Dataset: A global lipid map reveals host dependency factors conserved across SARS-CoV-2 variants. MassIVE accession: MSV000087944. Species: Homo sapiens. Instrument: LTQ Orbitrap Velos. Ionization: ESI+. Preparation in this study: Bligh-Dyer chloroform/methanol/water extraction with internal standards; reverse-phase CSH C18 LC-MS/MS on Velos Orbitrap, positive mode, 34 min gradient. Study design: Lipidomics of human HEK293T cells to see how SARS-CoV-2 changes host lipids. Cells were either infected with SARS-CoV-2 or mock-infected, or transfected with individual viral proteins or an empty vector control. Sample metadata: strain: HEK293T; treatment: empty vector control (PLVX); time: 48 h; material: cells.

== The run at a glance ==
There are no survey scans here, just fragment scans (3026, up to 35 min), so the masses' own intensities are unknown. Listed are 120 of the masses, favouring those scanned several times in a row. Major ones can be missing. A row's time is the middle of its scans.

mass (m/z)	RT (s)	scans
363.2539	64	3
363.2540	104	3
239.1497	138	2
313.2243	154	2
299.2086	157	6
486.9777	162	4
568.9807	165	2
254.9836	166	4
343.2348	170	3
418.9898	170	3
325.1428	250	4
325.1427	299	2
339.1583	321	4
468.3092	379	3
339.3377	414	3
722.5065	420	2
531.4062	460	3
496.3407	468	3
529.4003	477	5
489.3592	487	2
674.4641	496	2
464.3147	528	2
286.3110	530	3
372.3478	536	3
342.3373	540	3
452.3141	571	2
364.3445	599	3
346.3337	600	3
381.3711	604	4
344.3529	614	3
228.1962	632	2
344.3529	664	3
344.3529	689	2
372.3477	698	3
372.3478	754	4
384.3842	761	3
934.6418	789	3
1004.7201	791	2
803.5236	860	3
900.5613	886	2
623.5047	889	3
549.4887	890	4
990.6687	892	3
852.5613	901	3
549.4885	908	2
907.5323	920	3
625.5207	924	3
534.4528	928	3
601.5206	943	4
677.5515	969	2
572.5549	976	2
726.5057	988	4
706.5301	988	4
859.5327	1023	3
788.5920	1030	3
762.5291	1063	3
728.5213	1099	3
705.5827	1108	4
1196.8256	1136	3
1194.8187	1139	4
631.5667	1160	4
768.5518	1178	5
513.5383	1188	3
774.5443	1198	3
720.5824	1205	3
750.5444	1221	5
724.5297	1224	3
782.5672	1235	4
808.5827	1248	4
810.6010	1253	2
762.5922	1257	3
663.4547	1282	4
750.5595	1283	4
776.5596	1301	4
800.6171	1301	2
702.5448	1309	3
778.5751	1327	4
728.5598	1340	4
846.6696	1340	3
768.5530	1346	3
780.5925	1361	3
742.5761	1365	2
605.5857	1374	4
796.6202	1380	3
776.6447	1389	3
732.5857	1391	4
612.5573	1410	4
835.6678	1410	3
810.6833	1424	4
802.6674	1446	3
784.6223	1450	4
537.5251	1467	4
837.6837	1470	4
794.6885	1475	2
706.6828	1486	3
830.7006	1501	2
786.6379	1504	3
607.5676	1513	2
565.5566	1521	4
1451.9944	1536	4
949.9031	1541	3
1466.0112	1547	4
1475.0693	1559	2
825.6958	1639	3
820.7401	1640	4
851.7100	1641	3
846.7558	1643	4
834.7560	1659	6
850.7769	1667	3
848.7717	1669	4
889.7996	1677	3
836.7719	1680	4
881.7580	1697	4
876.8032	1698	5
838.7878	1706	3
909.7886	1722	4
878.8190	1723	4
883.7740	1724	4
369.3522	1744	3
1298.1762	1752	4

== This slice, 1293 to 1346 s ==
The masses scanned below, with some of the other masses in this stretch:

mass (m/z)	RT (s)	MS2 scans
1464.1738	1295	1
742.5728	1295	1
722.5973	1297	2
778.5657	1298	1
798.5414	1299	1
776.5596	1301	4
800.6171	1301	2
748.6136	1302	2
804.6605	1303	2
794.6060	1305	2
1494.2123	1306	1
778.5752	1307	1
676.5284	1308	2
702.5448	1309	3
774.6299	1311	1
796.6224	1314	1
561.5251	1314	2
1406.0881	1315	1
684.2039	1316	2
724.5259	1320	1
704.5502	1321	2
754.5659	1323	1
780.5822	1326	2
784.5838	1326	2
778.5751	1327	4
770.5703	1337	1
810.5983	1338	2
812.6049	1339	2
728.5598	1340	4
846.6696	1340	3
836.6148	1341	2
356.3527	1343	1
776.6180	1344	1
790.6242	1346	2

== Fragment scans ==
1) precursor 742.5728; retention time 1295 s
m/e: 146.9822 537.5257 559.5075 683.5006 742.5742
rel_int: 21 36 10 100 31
Ion C40H82NNaO7P+, likely [M+Na]+ of C40H82NO7P; structure open. Estimated probability 0.95. Class: Glycerophospholipids.
Assigned peaks:
  146.9822 C2H5NaO4P+
  537.5257 C35H69O3+
  559.5075 C35H68NaO3+
  683.5006 C37H73NaO7P+ (loss of C3H9N)
  742.5742 precursor

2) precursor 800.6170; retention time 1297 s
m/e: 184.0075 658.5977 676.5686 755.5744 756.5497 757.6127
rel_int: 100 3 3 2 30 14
Tentative composition C45H87NO8P+. Estimated probability 0.67.
Assigned peaks:
  757.6127 C44H86O7P+ (loss of HNCO)

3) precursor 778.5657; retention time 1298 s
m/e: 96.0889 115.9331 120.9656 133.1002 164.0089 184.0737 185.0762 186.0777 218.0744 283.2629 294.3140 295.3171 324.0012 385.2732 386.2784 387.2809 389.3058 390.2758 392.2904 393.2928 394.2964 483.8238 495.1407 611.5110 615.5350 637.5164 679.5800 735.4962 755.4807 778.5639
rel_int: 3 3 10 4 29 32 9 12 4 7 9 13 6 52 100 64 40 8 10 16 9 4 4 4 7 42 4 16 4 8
Tentative composition C45H79NO7P+. The selected precursor is its M+2 isotope peak. Estimated probability 0.62.

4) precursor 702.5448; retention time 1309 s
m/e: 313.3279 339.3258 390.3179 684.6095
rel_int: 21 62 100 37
Tentative composition C39H77NO7P+. This scan alone may not settle the call.

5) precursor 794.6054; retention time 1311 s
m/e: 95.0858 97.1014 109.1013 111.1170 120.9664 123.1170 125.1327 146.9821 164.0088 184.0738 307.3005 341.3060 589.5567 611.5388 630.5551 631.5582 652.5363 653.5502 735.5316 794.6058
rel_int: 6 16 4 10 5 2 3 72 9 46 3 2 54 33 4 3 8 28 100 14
A weak lead: PC O-36:2, C44H86NO7P, [M+Na]+. Estimated probability 0.64.
Assigned peaks:
  95.0858 C7H11+
  97.1014 C7H13+
  111.1170 C8H15+
  146.9821 C2H5NaO4P+
  164.0088 C2H8NNaO4P+
  589.5567 C39H73O3+
  611.5388 C39H72NaO3+
  735.5316 C41H77NaO7P+ (loss of C3H9N)
  794.6058 precursor

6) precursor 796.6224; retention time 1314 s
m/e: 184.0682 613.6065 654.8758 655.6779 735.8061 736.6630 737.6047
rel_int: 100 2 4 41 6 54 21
Tentative composition C46H87NO7P+. This scan alone may not settle the call. Some main peaks are unassigned, so the spectrum may be mixed.

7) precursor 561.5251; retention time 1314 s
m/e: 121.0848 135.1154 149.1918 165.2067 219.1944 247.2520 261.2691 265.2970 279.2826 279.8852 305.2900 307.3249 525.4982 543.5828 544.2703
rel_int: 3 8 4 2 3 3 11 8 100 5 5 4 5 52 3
Tentative composition C37H69O3+. This scan alone may not settle the call. Some main peaks are unassigned, so the spectrum may be mixed.

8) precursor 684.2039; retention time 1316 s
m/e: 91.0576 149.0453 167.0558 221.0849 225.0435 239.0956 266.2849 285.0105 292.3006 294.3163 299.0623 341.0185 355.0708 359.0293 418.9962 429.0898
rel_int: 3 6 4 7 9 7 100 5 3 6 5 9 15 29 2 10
Reads as siloxane background ion. Estimated probability 0.95.

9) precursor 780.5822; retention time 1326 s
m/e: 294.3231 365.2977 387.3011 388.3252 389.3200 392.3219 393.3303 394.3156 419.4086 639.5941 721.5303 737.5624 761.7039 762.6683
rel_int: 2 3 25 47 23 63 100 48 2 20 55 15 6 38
Tentative composition C45H81NO7P+. The selected precursor is its M+2 isotope peak.

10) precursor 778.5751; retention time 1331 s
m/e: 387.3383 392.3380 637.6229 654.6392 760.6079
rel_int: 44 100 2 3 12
Composition C45H81NO7P+; not identified further. This scan alone may not settle the call.

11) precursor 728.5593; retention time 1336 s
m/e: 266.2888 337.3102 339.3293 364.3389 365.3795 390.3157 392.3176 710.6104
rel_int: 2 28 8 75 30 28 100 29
A weak lead: PE 36:1, C41H80NO8P, [M+H-H2O]+. This scan alone may not settle the call. Estimated probability 0.69.
Assigned peaks:
  337.3102 C22H41O2+
  365.3795 C25H49O+
  390.3157 C28H40N+
  392.3176 C24H42NO3+

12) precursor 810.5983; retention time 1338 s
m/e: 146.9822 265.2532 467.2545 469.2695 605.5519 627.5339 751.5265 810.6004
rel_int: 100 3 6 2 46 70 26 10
Tentative composition C44H86NNaO8P+. This scan alone may not settle the call. Estimated probability 0.87.
Assigned peaks:
  146.9822 C2H5NaO4P+
  467.2545 C23H41NaO6P+
  605.5519 C39H73O4+
  627.5339 C39H72NaO4+
  751.5265 C41H77NaO8P+ (loss of C3H9N)
  810.6004 precursor

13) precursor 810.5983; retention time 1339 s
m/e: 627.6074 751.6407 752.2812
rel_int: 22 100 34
Tentative composition C44H86NNaO8P+. This scan alone may not settle the call. Some main peaks are unassigned, so the spectrum may be mixed.

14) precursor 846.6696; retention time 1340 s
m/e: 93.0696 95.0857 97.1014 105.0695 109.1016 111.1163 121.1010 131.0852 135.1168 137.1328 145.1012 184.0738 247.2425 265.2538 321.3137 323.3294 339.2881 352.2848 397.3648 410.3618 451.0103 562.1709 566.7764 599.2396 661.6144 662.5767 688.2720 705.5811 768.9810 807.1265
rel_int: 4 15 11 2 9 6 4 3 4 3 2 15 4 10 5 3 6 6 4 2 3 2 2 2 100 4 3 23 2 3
Small ions: 109.1016 C8H13+, 97.1014 C7H13+, 95.0857 C7H11+.

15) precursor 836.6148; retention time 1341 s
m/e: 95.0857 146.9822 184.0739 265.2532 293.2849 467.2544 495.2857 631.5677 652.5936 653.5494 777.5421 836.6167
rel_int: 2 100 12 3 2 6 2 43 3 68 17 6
Ion C46H88NNaO8P+, likely [M+Na]+ of C46H88NO8P; structure open. Estimated probability 0.82. Class: Glycerophospholipids. This scan alone may not settle the call.
Assigned peaks:
  146.9822 C2H5NaO4P+
  467.2544 C23H41NaO6P+
  631.5677 C41H75O4+
  777.5421 C43H79NaO8P+ (loss of C3H9N)
  836.6167 precursor

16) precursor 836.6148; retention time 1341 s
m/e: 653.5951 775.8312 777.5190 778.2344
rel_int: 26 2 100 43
Tentative composition C46H88NNaO8P+. This scan alone may not settle the call. Some main peaks are unassigned, so the spectrum may be mixed.

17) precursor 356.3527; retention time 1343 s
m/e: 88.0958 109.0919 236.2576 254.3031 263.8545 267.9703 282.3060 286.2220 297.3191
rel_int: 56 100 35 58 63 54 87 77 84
Tentative composition C22H46NO2+. Some main peaks are unassigned, so the spectrum may be mixed.

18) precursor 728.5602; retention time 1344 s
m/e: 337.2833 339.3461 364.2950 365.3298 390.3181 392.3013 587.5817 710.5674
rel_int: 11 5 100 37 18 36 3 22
Composition C41H79NO7P+; not identified further. This scan alone may not settle the call.

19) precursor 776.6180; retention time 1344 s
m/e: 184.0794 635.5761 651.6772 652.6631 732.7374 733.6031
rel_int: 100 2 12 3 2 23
Tentative composition C43H87NO8P+. Some main peaks are unassigned, so the spectrum may be mixed.

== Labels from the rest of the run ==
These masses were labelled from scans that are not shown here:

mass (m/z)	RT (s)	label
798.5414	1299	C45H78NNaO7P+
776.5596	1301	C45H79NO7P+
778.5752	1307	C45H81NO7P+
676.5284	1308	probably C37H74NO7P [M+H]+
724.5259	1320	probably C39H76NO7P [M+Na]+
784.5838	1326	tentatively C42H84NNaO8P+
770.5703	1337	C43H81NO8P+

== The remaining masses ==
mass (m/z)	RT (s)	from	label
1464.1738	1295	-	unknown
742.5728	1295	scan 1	probably C40H82NO7P [M+Na]+
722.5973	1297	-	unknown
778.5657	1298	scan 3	perhaps an isotope peak of C45H79NO7P+
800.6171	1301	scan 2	tentatively C45H87NO8P+
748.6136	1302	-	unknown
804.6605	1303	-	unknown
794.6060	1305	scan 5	tentatively PC O-36:2, C44H86NO7P [M+Na]+
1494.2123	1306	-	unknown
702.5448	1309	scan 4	tentatively C39H77NO7P+
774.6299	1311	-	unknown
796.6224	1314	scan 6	tentatively C46H87NO7P+ (the spectrum may be mixed)
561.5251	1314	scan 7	tentatively C37H69O3+ (the spectrum may be mixed)
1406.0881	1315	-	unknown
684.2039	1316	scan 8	probably a siloxane background ion
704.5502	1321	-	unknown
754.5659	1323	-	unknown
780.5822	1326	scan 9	perhaps an isotope peak of C45H81NO7P+
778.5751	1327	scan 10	probably C45H81NO7P+
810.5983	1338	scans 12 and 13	tentatively C44H86NNaO8P+
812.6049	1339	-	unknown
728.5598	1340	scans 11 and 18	tentatively PE 36:1, C41H80NO8P [M+H-H2O]+
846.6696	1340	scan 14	unknown
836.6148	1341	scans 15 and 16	probably C46H88NO8P [M+Na]+
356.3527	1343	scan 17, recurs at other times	tentatively C22H46NO2+ (the spectrum may be mixed) (perhaps background, or a peak's tail)
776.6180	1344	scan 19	tentatively C43H87NO8P+ (the spectrum may be mixed)
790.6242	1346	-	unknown